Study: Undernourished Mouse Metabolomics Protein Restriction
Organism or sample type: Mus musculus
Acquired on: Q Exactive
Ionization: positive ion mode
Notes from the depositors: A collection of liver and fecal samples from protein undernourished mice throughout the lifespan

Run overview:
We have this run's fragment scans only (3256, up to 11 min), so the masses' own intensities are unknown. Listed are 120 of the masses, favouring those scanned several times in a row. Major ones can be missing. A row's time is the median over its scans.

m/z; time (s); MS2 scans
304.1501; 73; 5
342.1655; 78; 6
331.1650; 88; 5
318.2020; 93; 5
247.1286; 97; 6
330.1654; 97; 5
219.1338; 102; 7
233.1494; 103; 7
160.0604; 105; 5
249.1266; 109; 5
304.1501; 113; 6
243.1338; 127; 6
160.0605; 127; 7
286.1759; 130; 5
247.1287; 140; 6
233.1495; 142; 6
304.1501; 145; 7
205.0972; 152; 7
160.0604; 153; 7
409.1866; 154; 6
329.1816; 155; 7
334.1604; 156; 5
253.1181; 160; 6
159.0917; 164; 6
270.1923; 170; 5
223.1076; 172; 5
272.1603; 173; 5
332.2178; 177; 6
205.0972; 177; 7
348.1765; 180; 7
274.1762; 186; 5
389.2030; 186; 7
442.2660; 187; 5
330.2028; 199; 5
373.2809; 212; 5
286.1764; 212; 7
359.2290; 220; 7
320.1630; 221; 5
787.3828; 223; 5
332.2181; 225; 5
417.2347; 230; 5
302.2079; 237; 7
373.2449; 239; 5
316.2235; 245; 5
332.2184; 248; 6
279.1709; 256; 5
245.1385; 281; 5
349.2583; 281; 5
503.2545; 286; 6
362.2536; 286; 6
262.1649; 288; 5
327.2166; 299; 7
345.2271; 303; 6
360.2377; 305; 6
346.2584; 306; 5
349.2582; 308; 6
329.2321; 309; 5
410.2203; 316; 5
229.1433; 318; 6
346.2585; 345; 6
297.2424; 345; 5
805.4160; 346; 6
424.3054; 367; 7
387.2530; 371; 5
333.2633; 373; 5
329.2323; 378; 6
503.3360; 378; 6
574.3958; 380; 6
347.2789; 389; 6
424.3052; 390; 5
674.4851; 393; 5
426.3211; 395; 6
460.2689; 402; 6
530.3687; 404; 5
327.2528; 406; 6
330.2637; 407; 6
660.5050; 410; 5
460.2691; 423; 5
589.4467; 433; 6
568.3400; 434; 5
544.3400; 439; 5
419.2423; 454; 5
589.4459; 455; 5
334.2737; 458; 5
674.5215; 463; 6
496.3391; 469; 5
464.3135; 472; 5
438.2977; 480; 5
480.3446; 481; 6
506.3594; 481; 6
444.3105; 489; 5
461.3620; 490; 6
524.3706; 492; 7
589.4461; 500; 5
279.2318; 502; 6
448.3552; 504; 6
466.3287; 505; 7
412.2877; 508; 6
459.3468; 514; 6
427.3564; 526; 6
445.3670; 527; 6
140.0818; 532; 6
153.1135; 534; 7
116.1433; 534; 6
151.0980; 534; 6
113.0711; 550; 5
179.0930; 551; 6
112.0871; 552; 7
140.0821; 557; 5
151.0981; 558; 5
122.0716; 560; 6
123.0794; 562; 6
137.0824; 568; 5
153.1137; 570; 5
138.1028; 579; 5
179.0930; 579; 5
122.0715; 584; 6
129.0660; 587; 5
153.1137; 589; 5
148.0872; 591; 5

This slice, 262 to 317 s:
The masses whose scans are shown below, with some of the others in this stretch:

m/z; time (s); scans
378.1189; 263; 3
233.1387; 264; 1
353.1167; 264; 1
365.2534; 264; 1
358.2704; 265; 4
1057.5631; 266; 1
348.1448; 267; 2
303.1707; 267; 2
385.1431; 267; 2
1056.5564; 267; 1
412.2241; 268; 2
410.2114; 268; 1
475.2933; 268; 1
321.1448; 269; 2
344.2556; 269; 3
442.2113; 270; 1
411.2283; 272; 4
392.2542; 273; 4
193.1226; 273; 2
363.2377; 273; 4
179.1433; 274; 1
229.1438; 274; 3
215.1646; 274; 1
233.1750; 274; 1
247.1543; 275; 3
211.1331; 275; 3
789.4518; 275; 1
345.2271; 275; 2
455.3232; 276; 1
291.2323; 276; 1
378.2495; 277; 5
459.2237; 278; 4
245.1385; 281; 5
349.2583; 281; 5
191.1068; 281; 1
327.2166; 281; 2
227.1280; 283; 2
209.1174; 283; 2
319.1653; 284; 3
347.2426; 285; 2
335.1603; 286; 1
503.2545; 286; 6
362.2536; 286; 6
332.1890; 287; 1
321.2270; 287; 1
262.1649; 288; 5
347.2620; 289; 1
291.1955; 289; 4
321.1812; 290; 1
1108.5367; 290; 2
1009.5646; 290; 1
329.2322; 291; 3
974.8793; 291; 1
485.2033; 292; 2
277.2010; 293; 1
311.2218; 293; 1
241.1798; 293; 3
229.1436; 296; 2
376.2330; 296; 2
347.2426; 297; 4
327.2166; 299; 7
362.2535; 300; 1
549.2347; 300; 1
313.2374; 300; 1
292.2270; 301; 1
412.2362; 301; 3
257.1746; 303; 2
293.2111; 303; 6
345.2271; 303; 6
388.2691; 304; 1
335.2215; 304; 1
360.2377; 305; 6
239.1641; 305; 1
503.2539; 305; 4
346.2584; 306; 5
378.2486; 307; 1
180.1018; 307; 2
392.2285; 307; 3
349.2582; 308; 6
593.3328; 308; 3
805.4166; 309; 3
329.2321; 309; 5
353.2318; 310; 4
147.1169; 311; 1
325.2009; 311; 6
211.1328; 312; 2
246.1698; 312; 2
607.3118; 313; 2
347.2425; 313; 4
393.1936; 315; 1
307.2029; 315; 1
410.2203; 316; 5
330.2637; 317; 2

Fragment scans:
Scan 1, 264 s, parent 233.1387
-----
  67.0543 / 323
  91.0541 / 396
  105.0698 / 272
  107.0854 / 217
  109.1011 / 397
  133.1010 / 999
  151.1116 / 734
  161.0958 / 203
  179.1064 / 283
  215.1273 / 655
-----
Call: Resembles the [M+H]+ spectrum of Hydroxysebacic acid (O=C(O)CCCCCCC(O)CC(=O)O, m/z 219.1227); the precursor differs by +CH2. Likely C11H20O5, observed as [M+H]+. The link is tentative.
Peak formulas, by exact mass: 67.0543: C5H7+; 91.0541: C7H7+; 105.0698: C8H9+; 107.0854: C8H11+; 109.1011: C8H13+; 133.1010: C10H13+; 151.1116: C10H15O+; 161.0958: C11H13O+; 179.1064: C11H15O2+ (3 H2O lost); 215.1273: C11H19O4+ (H2O lost)

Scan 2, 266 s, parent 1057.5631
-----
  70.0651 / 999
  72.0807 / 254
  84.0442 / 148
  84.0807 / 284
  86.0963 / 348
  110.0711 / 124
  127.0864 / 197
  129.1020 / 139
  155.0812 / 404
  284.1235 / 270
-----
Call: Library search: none. Formula: undetermined. Fragments with one fitting formula: 155.0812 C7H11N2O2+, 129.1020 C6H13N2O+, 127.0864 C6H11N2O+, 110.0711 C5H8N3+, 86.0963 C5H12N+, 84.0807 C5H10N+, 84.0442 C4H6NO+, 72.0807 C4H10N+, 70.0651 C4H8N+. Possible markers: 86.0963 (leucine or isoleucine immonium), 84.0807 (lysine or pipecolate immonium), 70.0651 (proline immonium).

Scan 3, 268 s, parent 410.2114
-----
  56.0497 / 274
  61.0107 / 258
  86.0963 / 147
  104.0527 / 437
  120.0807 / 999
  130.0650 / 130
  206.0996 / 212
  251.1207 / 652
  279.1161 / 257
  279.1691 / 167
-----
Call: Ion C20H32N3O4S+, likely [M+H]+ of C20H31N3O4S; structure open.
Peak formulas, by exact mass: 56.0497: C3H6N+; 61.0107: C2H5S+; 86.0963: C5H12N+; 104.0527: C4H10NS+; 120.0807: C8H10N+; 130.0650: C9H8N+; 206.0996: C12H16NS+; 251.1207: C13H19N2OS+; 279.1161: C14H19N2O2S+; 279.1691: C15H23N2O3+

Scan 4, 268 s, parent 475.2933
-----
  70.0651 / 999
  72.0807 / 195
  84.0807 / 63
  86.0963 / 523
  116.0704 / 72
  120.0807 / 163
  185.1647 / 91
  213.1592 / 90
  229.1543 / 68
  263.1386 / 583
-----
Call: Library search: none. Formula: undetermined. Fragments with one fitting formula: 120.0807 C8H10N+, 116.0704 C5H10NO2+, 86.0963 C5H12N+, 84.0807 C5H10N+, 72.0807 C4H10N+, 70.0651 C4H8N+. Possible markers: 120.0807 (phenylalanine immonium), 86.0963 (leucine or isoleucine immonium), 70.0651 (proline immonium).

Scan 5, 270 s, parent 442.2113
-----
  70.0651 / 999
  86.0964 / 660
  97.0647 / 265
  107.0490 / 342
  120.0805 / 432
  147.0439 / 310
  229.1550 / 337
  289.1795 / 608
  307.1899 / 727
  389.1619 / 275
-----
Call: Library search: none. Formula: undetermined. Fragments with one fitting formula: 120.0805 C8H10N+, 107.0490 C7H7O+, 97.0647 C6H9O+, 86.0964 C5H12N+, 70.0651 C4H8N+. Possible markers: 120.0805 (phenylalanine immonium), 86.0964 (leucine or isoleucine immonium), 70.0651 (proline immonium).

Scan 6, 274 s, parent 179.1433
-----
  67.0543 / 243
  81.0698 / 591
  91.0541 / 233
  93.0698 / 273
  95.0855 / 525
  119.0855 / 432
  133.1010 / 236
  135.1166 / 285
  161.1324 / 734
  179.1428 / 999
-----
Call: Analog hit: 12-Hydroxy lauric acid | O=C(O)CCCCCCCCCCCO | [M+H-2H2O]+ | delta -2.0157 | -H2. Ion formula C12H19O+. The scaffold is a hypothesis.
Peak formulas, by exact mass: 67.0543: C5H7+; 81.0698: C6H9+ (C6H10O lost); 91.0541: C7H7+ (C5H12O lost); 93.0698: C7H9+ (C5H10O lost); 95.0855: C7H11+ (C5H8O lost); 119.0855: C9H11+ (C3H8O lost); 133.1010: C10H13+ (C2H6O lost); 135.1166: C10H15+ (C2H4O lost); 161.1324: C12H17+ (H2O lost); 179.1428: C12H19O+ (precursor)

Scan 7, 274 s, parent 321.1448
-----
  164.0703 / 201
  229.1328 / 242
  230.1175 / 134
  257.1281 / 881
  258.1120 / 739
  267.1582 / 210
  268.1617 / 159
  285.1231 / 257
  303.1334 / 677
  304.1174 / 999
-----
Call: The ion is C16H21N2O5+.
Peak formulas, by exact mass: 164.0703: C9H10NO2+; 229.1328: C14H17N2O+ (C2H4O4 lost); 230.1175: C14H16NO2+ (C2H5NO3 lost); 257.1281: C15H17N2O2+ (CH2O2 + H2O lost); 258.1120: C15H16NO3+ (CH5NO2 lost); 285.1231: C16H17N2O3+ (2 H2O lost); 303.1334: C16H19N2O4+ (H2O lost); 304.1174: C16H18NO5+ (NH3 lost)

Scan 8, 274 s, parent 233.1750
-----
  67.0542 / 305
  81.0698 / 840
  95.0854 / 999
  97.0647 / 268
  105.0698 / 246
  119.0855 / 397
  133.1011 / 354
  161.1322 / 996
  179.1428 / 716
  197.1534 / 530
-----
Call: Ion C12H25O4+, likely [M+H]+ of C12H24O4; structure open.
Candidates for C12H24O4 [M+H]+, with the chance of each: 11,12-dihydroxydodecanoic acid, O=C(O)CCCCCCCCCC(O)CO 0.04; O=C(O)CCCCC(O)CCCCCCO (in silico) 0.03; O=C(O)CCCCCC(O)CCCCCO (in silico) 0.03; other 0.90
Peak formulas, by exact mass: 67.0542: C5H7+; 81.0698: C6H9+; 95.0854: C7H11+; 97.0647: C6H9O+; 105.0698: C8H9+; 119.0855: C9H11+; 133.1011: C10H13+; 161.1322: C12H17+; 179.1428: C12H19O+ (3 H2O lost); 197.1534: C12H21O2+ (2 H2O lost)

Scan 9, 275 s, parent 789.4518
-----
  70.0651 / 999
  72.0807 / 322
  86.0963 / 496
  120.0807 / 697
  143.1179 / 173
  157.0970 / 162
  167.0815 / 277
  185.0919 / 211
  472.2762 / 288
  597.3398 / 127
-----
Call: Ion C38H61N8O10+, likely [M+H]+ of C38H60N8O10; structure open.
Peak formulas, by exact mass: 70.0651: C4H8N+; 72.0807: C4H10N+; 86.0963: C5H12N+; 120.0807: C8H10N+; 143.1179: C7H15N2O+; 157.0970: C7H13N2O2+; 167.0815: C8H11N2O2+; 185.0919: C8H13N2O3+; 472.2762: C21H38N5O7+

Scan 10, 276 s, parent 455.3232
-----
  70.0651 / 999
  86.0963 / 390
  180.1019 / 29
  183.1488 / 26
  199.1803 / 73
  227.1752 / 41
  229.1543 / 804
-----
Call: The ion is C23H43N4O5+.
Peak formulas, by exact mass: 70.0651: C4H8N+; 86.0963: C5H12N+; 199.1803: C11H23N2O+; 227.1752: C12H23N2O2+; 229.1543: C11H21N2O3+

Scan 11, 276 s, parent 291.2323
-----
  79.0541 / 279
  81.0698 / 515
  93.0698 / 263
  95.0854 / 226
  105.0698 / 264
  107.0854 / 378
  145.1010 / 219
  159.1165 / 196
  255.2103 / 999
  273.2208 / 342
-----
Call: Ion C19H31O2+, likely [M+H]+ of C19H30O2; structure open. Likely class: Steroids and steroid derivatives.
Candidates for C19H30O2 [M+H]+, with the chance of each: Androsterone, CC12CCC3C(CCC4CC(O)CCC43C)C1CCC2=O 0.23; CC12CCC(O)CC1CCC1C3CCC(=O)CC3CCC12 0.06; 3-Hydroxyandrostan-16-one, CC12CCC3C(CCC4CC(O)CCC43C)C1CC(=O)C2 0.06; CC12CCC3C(CCC4(C)C(=O)CCC34)C1CCC(O)C2 0.03; other 0.62
Peak formulas, by exact mass: 79.0541: C6H7+; 81.0698: C6H9+; 93.0698: C7H9+; 95.0854: C7H11+; 105.0698: C8H9+; 107.0854: C8H11+; 145.1010: C11H13+; 159.1165: C12H15+; 255.2103: C19H27+ (2 H2O lost); 273.2208: C19H29O+ (H2O lost)

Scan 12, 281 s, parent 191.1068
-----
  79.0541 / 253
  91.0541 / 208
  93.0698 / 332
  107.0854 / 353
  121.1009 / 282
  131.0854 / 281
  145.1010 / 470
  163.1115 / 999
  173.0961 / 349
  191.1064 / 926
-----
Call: The ion is C12H15O2+.
Peak formulas, by exact mass: 79.0541: C6H7+; 91.0541: C7H7+; 93.0698: C7H9+ (C5H6O2 lost); 107.0854: C8H11+ (C4H4O2 lost); 121.1009: C9H13+ (C3H2O2 lost); 131.0854: C10H11+ (C2H4O2 lost); 145.1010: C11H13+ (CH2O2 lost); 163.1115: C11H15O+ (CO lost); 173.0961: C12H13O+ (H2O lost); 191.1064: C12H15O2+ (precursor)

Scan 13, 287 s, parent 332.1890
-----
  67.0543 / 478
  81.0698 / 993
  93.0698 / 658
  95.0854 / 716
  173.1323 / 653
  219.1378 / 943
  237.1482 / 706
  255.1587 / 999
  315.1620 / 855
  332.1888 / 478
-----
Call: The ion is C16H30NO4S+.
Peak formulas, by exact mass: 67.0543: C5H7+; 81.0698: C6H9+; 93.0698: C7H9+; 95.0854: C7H11+; 173.1323: C13H17+; 219.1378: C14H19O2+; 237.1482: C14H21O3+; 255.1587: C14H23O4+ (C2H7NS lost); 315.1620: C16H27O4S+ (NH3 lost); 332.1888: C16H30NO4S+ (precursor)

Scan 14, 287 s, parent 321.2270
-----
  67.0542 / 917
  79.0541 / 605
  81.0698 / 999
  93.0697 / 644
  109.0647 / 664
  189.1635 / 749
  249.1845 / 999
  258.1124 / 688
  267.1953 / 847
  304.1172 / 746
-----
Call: Ion C16H33O6+, likely [M+H]+ of C16H32O6; structure open.
Peak formulas, by exact mass: 67.0542: C5H7+; 79.0541: C6H7+; 81.0698: C6H9+; 93.0697: C7H9+; 109.0647: C7H9O+; 189.1635: C14H21+; 249.1845: C16H25O2+; 267.1953: C16H27O3+ (3 H2O lost)

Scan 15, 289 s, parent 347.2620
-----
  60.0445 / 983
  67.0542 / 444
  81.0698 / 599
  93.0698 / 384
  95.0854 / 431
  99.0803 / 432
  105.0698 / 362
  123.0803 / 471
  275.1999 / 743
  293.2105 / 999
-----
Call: Ion C18H36NO5+, likely [M+H]+ of C18H35NO5; structure open. What was isolated is the M+1 isotope of that ion.

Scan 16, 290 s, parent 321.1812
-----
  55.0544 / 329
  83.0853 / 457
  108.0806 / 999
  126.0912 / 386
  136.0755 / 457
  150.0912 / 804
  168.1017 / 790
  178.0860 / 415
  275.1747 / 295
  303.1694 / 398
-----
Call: Ion C17H25N2O4+, likely [M+H]+ of C17H24N2O4; structure open.
Peak formulas, by exact mass: 55.0544: C4H7+; 83.0853: C6H11+; 108.0806: C7H10N+; 126.0912: C7H12NO+; 136.0755: C8H10NO+; 150.0912: C9H12NO+; 168.1017: C9H14NO2+; 178.0860: C10H12NO2+; 275.1747: C16H23N2O2+ (CH2O2 lost); 303.1694: C17H23N2O3+ (H2O lost)

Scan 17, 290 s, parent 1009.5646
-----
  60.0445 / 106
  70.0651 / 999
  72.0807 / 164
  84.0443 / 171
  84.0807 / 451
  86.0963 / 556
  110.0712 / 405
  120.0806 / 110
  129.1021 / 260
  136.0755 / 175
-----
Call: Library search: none. Formula: undetermined. Fragments with one fitting formula: 136.0755 C8H10NO+, 129.1021 C6H13N2O+, 120.0806 C8H10N+, 110.0712 C5H8N3+, 86.0963 C5H12N+, 84.0807 C5H10N+, 84.0443 C4H6NO+, 72.0807 C4H10N+, 70.0651 C4H8N+, 60.0445 C2H6NO+. Possible markers: 136.0755 (tyrosine immonium), 110.0712 (histidine immonium), 86.0963 (leucine or isoleucine immonium).

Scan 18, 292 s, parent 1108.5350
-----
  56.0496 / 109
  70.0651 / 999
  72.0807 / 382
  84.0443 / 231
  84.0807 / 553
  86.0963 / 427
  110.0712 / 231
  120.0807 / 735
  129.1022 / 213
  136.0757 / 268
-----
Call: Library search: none. Formula: undetermined. Fragments with one fitting formula: 136.0757 C8H10NO+, 129.1022 C6H13N2O+, 120.0807 C8H10N+, 110.0712 C5H8N3+, 86.0963 C5H12N+, 84.0807 C5H10N+, 84.0443 C4H6NO+, 72.0807 C4H10N+, 70.0651 C4H8N+, 56.0496 C3H6N+. Possible markers: 136.0757 (tyrosine immonium), 120.0807 (phenylalanine immonium), 110.0712 (histidine immonium).

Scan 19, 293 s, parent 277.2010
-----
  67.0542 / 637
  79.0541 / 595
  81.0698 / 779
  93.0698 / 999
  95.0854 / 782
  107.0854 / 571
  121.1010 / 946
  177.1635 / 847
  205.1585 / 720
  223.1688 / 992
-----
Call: Ion C14H29O5+, likely [M+H]+ of C14H28O5; structure open.
Peak formulas, by exact mass: 67.0542: C5H7+; 79.0541: C6H7+; 81.0698: C6H9+; 93.0698: C7H9+; 95.0854: C7H11+; 107.0854: C8H11+; 121.1010: C9H13+; 177.1635: C13H21+; 205.1585: C14H21O+; 223.1688: C14H23O2+ (3 H2O lost)

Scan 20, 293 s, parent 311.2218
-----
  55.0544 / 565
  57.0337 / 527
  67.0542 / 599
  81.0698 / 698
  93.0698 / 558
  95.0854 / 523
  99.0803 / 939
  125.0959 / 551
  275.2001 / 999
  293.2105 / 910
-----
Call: The ion is C18H31O4+.
Peak formulas, by exact mass: 55.0544: C4H7+; 57.0337: C3H5O+; 67.0542: C5H7+; 81.0698: C6H9+; 93.0698: C7H9+; 95.0854: C7H11+; 99.0803: C6H11O+; 125.0959: C8H13O+; 275.2001: C18H27O2+ (2 H2O lost); 293.2105: C18H29O3+ (H2O lost)

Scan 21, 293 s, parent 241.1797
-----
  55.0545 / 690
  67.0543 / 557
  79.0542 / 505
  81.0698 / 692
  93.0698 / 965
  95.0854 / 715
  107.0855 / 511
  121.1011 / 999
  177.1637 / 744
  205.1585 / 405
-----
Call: Elutes with scan 19, and the two masses fit one molecule, C14H28O5, as [M+H]+ there and [M+H-2H2O]+ here. That would make the ion C14H25O3+.
Peak formulas, by exact mass: 55.0545: C4H7+; 67.0543: C5H7+; 79.0542: C6H7+; 81.0698: C6H9+; 93.0698: C7H9+; 95.0854: C7H11+; 107.0855: C8H11+; 121.1011: C9H13+; 177.1637: C13H21+ (CH2O2 + H2O lost); 205.1585: C14H21O+ (2 H2O lost)

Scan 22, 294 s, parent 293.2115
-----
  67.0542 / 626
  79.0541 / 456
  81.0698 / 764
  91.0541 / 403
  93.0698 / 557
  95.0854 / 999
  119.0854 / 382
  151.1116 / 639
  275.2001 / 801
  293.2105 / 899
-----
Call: The ion is best explained as C18H29O3+.
Peak formulas, by exact mass: 67.0542: C5H7+; 79.0541: C6H7+; 81.0698: C6H9+; 91.0541: C7H7+; 93.0698: C7H9+; 95.0854: C7H11+; 119.0854: C9H11+; 151.1116: C10H15O+; 275.2001: C18H27O2+ (H2O lost); 293.2105: C18H29O3+ (precursor)

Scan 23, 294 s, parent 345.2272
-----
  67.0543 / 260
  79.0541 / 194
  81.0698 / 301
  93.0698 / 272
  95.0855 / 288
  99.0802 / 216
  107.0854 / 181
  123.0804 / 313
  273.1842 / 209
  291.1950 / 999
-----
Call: Ion C18H33O6+, likely [M+H]+ of C18H32O6; structure open.
Candidates for C18H32O6 [M+H]+, with the chance of each: delta14-10-PhytoF, CCC(O)C=CC1OC(C(O)CCCCCCCC(=O)O)CC1O 0.07; FA 18:2+4O, CCC(O)C1CC(O)C(C=CC(O)CCCCCCCC(=O)O)O1 0.06; delta10-13-PhytoF, CCC1OC(C(O)C=CC(O)CCCCCCCC(=O)O)CC1O 0.04; delta14-9-PhytoF, CCC(O)C=CC(O)C1CC(O)C(CCCCCCCC(=O)O)O1 0.04; other 0.79
Peak formulas, by exact mass: 67.0543: C5H7+; 79.0541: C6H7+; 81.0698: C6H9+; 93.0698: C7H9+; 95.0855: C7H11+; 99.0802: C6H11O+; 107.0854: C8H11+; 123.0804: C8H11O+; 273.1842: C18H25O2+; 291.1950: C18H27O3+ (3 H2O lost)

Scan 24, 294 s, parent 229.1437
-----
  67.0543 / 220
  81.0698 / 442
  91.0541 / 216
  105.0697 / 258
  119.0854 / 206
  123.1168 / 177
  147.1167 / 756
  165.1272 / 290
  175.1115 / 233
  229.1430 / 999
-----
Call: [M+H]+ of FA 12:2;O2, C12H20O4; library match, given at the level the spectrum supports.
Peak formulas, by exact mass: 67.0543: C5H7+; 81.0698: C6H9+; 91.0541: C7H7+; 105.0697: C8H9+; 119.0854: C9H11+; 123.1168: C9H15+; 147.1167: C11H15+; 165.1272: C11H17O+ (CH2O2 + H2O lost); 175.1115: C12H15O+ (3 H2O lost); 229.1430: C12H21O4+ (precursor)

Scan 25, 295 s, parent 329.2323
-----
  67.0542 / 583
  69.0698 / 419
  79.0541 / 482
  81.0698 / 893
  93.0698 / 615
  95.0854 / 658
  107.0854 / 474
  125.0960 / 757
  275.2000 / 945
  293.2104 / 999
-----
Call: The ion is C18H33O5+.
Peak formulas, by exact mass: 67.0542: C5H7+; 69.0698: C5H9+; 79.0541: C6H7+; 81.0698: C6H9+; 93.0698: C7H9+; 95.0854: C7H11+; 107.0854: C8H11+; 125.0960: C8H13O+; 275.2000: C18H27O2+ (3 H2O lost); 293.2104: C18H29O3+ (2 H2O lost)

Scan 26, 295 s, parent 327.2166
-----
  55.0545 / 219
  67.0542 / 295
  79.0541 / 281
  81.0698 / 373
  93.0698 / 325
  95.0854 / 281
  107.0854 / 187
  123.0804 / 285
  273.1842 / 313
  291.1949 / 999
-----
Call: Comes out with scan 23, and together they fit one molecule, C18H32O6, as [M+H]+ there and [M+H-H2O]+ here. That would make the ion C18H31O5+.
Peak formulas, by exact mass: 55.0545: C4H7+; 67.0542: C5H7+; 79.0541: C6H7+; 81.0698: C6H9+; 93.0698: C7H9+; 95.0854: C7H11+; 107.0854: C8H11+; 123.0804: C8H11O+; 273.1842: C18H25O2+ (3 H2O lost); 291.1949: C18H27O3+ (2 H2O lost)

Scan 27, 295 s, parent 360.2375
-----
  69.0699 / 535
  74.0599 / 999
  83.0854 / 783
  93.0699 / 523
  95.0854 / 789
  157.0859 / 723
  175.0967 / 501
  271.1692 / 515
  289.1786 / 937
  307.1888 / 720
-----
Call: The ion is C18H34NO6+.
Peak formulas, by exact mass: 69.0699: C5H9+; 83.0854: C6H11+; 93.0699: C7H9+; 95.0854: C7H11+; 157.0859: C8H13O3+; 175.0967: C8H15O4+; 271.1692: C18H23O2+; 289.1786: C18H25O3+

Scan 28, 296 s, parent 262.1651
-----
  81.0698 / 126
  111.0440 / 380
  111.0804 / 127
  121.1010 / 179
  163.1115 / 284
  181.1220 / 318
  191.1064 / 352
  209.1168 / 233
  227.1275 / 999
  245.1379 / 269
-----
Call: Tentative: 4-Oxododecanedioic acid (C12H20O5, [M+NH4]+), C(CCCC(=O)O)CCCC(=O)CCC(=O)O, or a close isomer.
Peak formulas, by exact mass: 111.0440: C6H7O2+; 111.0804: C7H11O+; 121.1010: C9H13+; 163.1115: C11H15O+; 181.1220: C11H17O2+; 191.1064: C12H15O2+; 209.1168: C12H17O3+ (2 H2O + NH3 lost); 227.1275: C12H19O4+ (H2O + NH3 lost)

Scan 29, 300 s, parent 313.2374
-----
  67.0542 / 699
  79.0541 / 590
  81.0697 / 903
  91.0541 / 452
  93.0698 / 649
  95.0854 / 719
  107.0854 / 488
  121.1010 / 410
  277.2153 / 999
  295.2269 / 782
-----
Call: The ion is C18H33O4+.
Peak formulas, by exact mass: 67.0542: C5H7+; 79.0541: C6H7+; 81.0697: C6H9+; 91.0541: C7H7+; 93.0698: C7H9+; 95.0854: C7H11+; 107.0854: C8H11+; 121.1010: C9H13+; 277.2153: C18H29O2+ (2 H2O lost); 295.2269: C18H31O3+ (H2O lost)

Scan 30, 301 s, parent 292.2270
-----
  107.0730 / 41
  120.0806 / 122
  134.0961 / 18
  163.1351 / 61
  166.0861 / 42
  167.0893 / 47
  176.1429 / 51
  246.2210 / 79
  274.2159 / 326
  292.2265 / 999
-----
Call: Ion C18H30NO2+, likely [M+H]+ of C18H29NO2; structure open.
Peak formulas, by exact mass: 107.0730: C7H9N+•; 120.0806: C8H10N+; 134.0961: C9H12N+; 163.1351: C11H17N+•; 166.0861: C9H12NO2+; 176.1429: C12H18N+; 246.2210: C17H28N+ (CH2O2 lost); 274.2159: C18H28NO+ (H2O lost); 292.2265: C18H30NO2+ (precursor)

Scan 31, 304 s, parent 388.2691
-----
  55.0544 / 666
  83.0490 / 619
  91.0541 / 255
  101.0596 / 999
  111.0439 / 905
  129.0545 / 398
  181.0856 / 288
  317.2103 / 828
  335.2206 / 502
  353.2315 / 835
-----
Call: Tentatively 6-keto-PGF1a, CCCCCC(O)C=CC1C(O)CC(O)C1CC(=O)CCCCC(=O)O (C20H34O6, [M+NH4]+).
Candidates for C20H34O6 [M+NH4]+, with the chance of each: 6-keto-PGF1a, CCCCCC(O)C=CC1C(O)CC(O)C1CC(=O)CCCCC(=O)O 0.61; CCCCCC(O)C=CC1C(O)CC2OC(C(O)CCCC(=O)O)CC21 0.05; CCCCCC=CCC(O)C=CC(O)C1CC(O)C(CCCC(=O)O)O1 0.04; other 0.30
Peak formulas, by exact mass: 55.0544: C4H7+; 83.0490: C5H7O+; 91.0541: C7H7+; 101.0596: C5H9O2+; 111.0439: C6H7O2+; 129.0545: C6H9O3+; 181.0856: C10H13O3+; 317.2103: C20H29O3+; 335.2206: C20H31O4+ (2 H2O + NH3 lost); 353.2315: C20H33O5+ (H2O + NH3 lost)

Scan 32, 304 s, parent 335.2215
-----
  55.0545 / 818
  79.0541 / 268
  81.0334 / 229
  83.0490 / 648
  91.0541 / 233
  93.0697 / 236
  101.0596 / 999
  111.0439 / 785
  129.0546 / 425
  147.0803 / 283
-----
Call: Appears at about the same time as scan 31, and together they fit one molecule, C20H34O6, as [M+NH4]+ there and [M+H-2H2O]+ here. The ion is then C20H31O4+.
Peak formulas, by exact mass: 55.0545: C4H7+; 79.0541: C6H7+; 83.0490: C5H7O+; 91.0541: C7H7+; 93.0697: C7H9+; 101.0596: C5H9O2+; 111.0439: C6H7O2+; 129.0546: C6H9O3+; 147.0803: C10H11O+

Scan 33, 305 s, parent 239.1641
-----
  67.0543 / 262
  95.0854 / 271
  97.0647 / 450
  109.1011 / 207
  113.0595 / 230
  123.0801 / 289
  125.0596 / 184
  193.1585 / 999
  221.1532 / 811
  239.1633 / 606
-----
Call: The ion is C14H23O3+.
Peak formulas, by exact mass: 67.0543: C5H7+; 95.0854: C7H11+; 97.0647: C6H9O+; 109.1011: C8H13+; 113.0595: C6H9O2+; 123.0801: C8H11O+; 125.0596: C7H9O2+; 193.1585: C13H21O+ (CH2O2 lost); 221.1532: C14H21O2+ (H2O lost); 239.1633: C14H23O3+ (precursor)

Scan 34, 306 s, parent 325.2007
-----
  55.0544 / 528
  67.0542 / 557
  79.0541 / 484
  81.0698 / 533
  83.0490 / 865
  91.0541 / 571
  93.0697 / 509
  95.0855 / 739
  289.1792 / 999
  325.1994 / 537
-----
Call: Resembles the [M+H-H2O]+ spectrum of FA 18:2;O3 (m/z 311.2217); the precursor differs by +O -H2. That gives C18H29O5+. Reads as CH2 oxidized to a carbonyl. Treat the relationship as a lead only.
Peak formulas, by exact mass: 55.0544: C4H7+; 67.0542: C5H7+; 79.0541: C6H7+; 81.0698: C6H9+; 83.0490: C5H7O+; 91.0541: C7H7+; 93.0697: C7H9+; 95.0855: C7H11+; 289.1792: C18H25O3+ (2 H2O lost); 325.1994: C18H29O5+ (precursor)

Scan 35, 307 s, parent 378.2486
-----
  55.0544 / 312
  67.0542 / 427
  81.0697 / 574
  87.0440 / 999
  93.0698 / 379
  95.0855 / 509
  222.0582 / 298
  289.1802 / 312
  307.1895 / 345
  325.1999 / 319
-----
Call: Ion C18H36NO7+, likely [M+NH4]+ of C18H32O7; structure open.
Peak formulas, by exact mass: 55.0544: C4H7+; 67.0542: C5H7+; 81.0697: C6H9+; 87.0440: C4H7O2+; 93.0698: C7H9+; 95.0855: C7H11+; 289.1802: C18H25O3+; 307.1895: C18H27O4+; 325.1999: C18H29O5+ (2 H2O + NH3 lost)

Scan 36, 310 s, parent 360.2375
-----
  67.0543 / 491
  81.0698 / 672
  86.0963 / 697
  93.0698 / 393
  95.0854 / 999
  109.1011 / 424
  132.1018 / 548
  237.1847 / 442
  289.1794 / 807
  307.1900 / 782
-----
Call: The ion is C18H34NO6+.
Peak formulas, by exact mass: 67.0543: C5H7+; 81.0698: C6H9+; 93.0698: C7H9+; 95.0854: C7H11+; 109.1011: C8H13+; 237.1847: C15H25O2+; 289.1794: C18H25O3+; 307.1900: C18H27O4+ (2 H2O + NH3 lost)

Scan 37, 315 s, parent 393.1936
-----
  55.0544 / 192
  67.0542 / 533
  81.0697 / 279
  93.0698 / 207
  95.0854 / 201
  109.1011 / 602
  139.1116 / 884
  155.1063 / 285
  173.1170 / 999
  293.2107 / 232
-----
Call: Best ion formula, uncertain: C18H33O7S+. This ion alone may not settle the call.
Peak formulas, by exact mass: 55.0544: C4H7+; 67.0542: C5H7+; 81.0697: C6H9+; 93.0698: C7H9+; 95.0854: C7H11+; 109.1011: C8H13+; 139.1116: C9H15O+; 155.1063: C9H15O2+; 173.1170: C9H17O3+; 293.2107: C18H29O3+

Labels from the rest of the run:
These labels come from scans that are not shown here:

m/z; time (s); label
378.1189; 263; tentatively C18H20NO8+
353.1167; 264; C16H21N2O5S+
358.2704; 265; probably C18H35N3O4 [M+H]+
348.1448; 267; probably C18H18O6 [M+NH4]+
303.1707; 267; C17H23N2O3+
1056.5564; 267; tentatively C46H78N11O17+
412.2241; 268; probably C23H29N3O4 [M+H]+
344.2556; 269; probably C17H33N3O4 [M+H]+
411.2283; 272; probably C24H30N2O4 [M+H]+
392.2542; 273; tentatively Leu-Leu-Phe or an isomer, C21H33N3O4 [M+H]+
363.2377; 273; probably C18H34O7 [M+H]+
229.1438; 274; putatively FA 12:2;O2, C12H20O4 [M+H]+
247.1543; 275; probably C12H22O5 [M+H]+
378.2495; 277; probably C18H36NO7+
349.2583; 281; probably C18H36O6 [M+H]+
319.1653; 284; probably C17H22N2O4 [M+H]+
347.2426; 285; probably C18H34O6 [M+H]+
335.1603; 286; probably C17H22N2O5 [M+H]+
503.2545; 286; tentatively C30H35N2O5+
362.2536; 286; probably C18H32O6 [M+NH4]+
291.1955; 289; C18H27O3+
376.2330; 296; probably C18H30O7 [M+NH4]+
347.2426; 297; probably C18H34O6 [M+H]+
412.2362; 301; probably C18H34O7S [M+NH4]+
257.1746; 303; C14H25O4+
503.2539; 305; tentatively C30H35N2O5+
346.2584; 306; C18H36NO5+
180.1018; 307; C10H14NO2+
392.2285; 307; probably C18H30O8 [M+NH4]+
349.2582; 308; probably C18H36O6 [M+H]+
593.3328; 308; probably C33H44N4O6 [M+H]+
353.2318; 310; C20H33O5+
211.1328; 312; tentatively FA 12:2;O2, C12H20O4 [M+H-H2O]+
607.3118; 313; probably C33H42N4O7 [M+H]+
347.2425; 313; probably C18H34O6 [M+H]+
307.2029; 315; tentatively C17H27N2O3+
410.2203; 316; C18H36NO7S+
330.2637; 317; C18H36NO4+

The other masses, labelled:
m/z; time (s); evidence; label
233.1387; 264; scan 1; probably C11H20O5 [M+H]+
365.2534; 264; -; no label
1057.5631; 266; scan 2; no label
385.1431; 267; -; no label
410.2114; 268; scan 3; probably C20H31N3O4S [M+H]+
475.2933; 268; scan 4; no label
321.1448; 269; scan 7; C16H21N2O5+
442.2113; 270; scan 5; no label
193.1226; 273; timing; probably [M+H-2H2O]+ of the molecule that gives 229.1438 (putatively FA 12:2;O2)
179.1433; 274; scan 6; C12H19O+
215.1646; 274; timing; probably [M+H-H2O]+ of the molecule that gives 233.1750 (C12H24O4)
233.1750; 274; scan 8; probably C12H24O4 [M+H]+
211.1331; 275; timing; probably [M+H-H2O]+ of the molecule that gives 229.1438 (putatively FA 12:2;O2)
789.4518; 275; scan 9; probably C38H60N8O10 [M+H]+
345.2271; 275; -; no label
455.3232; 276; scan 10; C23H43N4O5+
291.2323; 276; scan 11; probably C19H30O2 [M+H]+
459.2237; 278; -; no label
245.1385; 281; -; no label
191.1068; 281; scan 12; C12H15O2+
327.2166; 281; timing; probably [M+H-H2O]+ of the molecule that gives 362.2536 (C18H32O6)
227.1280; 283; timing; probably [M+H-H2O]+ of the molecule that gives 262.1649 (tentatively 4-Oxododecanedioic acid or an isomer)
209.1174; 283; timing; probably [M+H-2H2O]+ of the molecule that gives 262.1649 (tentatively 4-Oxododecanedioic acid or an isomer)
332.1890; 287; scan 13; C16H30NO4S+
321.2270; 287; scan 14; probably C16H32O6 [M+H]+
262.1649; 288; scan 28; tentatively 4-Oxododecanedioic acid or an isomer, C12H20O5 [M+NH4]+
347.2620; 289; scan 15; perhaps an isotope peak of C18H36NO5+
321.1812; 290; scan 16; probably C17H24N2O4 [M+H]+
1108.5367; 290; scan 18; no label
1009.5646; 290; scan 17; no label
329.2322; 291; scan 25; C18H33O5+
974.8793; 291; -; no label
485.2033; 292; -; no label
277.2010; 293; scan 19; probably C14H28O5 [M+H]+
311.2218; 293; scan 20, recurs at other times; C18H31O4+ (perhaps background, or a peak's tail)
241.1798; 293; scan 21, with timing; probably [M+H-2H2O]+ of the molecule that gives 277.2010 (C14H28O5)
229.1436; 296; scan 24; putatively FA 12:2;O2, C12H20O4 [M+H]+
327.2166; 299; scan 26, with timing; probably [M+H-H2O]+ of the molecule that gives 345.2271 (C18H32O6)
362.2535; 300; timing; probably [M+NH4]+ of the molecule that gives 345.2271 (C18H32O6)
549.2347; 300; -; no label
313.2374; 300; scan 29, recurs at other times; C18H33O4+ (perhaps background, or a peak's tail)
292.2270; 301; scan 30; probably C18H29NO2 [M+H]+
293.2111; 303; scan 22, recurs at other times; C18H29O3+ (perhaps background, or a peak's tail)
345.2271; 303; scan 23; probably C18H32O6 [M+H]+
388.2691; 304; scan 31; tentatively 6-keto-PGF1a, C20H34O6 [M+NH4]+
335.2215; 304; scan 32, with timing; probably [M+H-2H2O]+ of the molecule that gives 388.2691 (tentatively 6-keto-PGF1a)
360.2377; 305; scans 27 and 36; C18H34NO6+
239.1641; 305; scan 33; C14H23O3+
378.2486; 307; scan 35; probably C18H32O7 [M+NH4]+
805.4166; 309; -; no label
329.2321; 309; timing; probably [M+H-H2O]+ of the molecule that gives 347.2425 (C18H34O6)
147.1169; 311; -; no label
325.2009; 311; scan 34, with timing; probably [M+H-2H2O]+ of the molecule that gives 378.2486 (C18H32O7)
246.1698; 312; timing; probably [M+NH4]+ of the molecule that gives 211.1328 (tentatively FA 12:2;O2)
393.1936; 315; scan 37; tentatively C18H33O7S+

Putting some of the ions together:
- At 274 s, 3 masses probably come from one molecule, putatively FA 12:2;O2 (C12H20O4): 229.1438 [M+H]+, 211.1331 [M+H-H2O]+ and 193.1226 [M+H-2H2O]+.
- At 274 s, 2 masses probably come from one molecule, C12H24O4: 233.1750 [M+H]+ and 215.1646 [M+H-H2O]+.
- At 286 s, 2 masses probably come from one molecule, C18H32O6: 362.2536 [M+NH4]+ and 327.2166 [M+H-H2O]+.
- At 288 s, 3 masses probably come from one molecule, tentatively 4-Oxododecanedioic acid or an isomer (C12H20O5): 262.1649 [M+NH4]+, 227.1280 [M+H-H2O]+ and 209.1174 [M+H-2H2O]+.
- At 293 s, 2 masses probably come from one molecule, C14H28O5: 277.2010 [M+H]+ and 241.1798 [M+H-2H2O]+.
- At 303 s, 3 masses probably come from one molecule, C18H32O6: 345.2271 [M+H]+, 362.2535 [M+NH4]+ and 327.2166 [M+H-H2O]+.
- At 304 s, 2 masses probably come from one molecule, tentatively 6-keto-PGF1a (C20H34O6): 388.2691 [M+NH4]+ and 335.2215 [M+H-2H2O]+.
- At 307 s, 2 masses probably come from one molecule, C18H32O7: 378.2486 [M+NH4]+ and 325.2009 [M+H-2H2O]+.
- At 312 s, 2 masses probably come from one molecule, tentatively FA 12:2;O2 (C12H20O4): 211.1328 [M+H-H2O]+ and 246.1698 [M+NH4]+.
- At 313 s, 2 masses probably come from one molecule, C18H34O6: 347.2425 [M+H]+ and 329.2321 [M+H-H2O]+.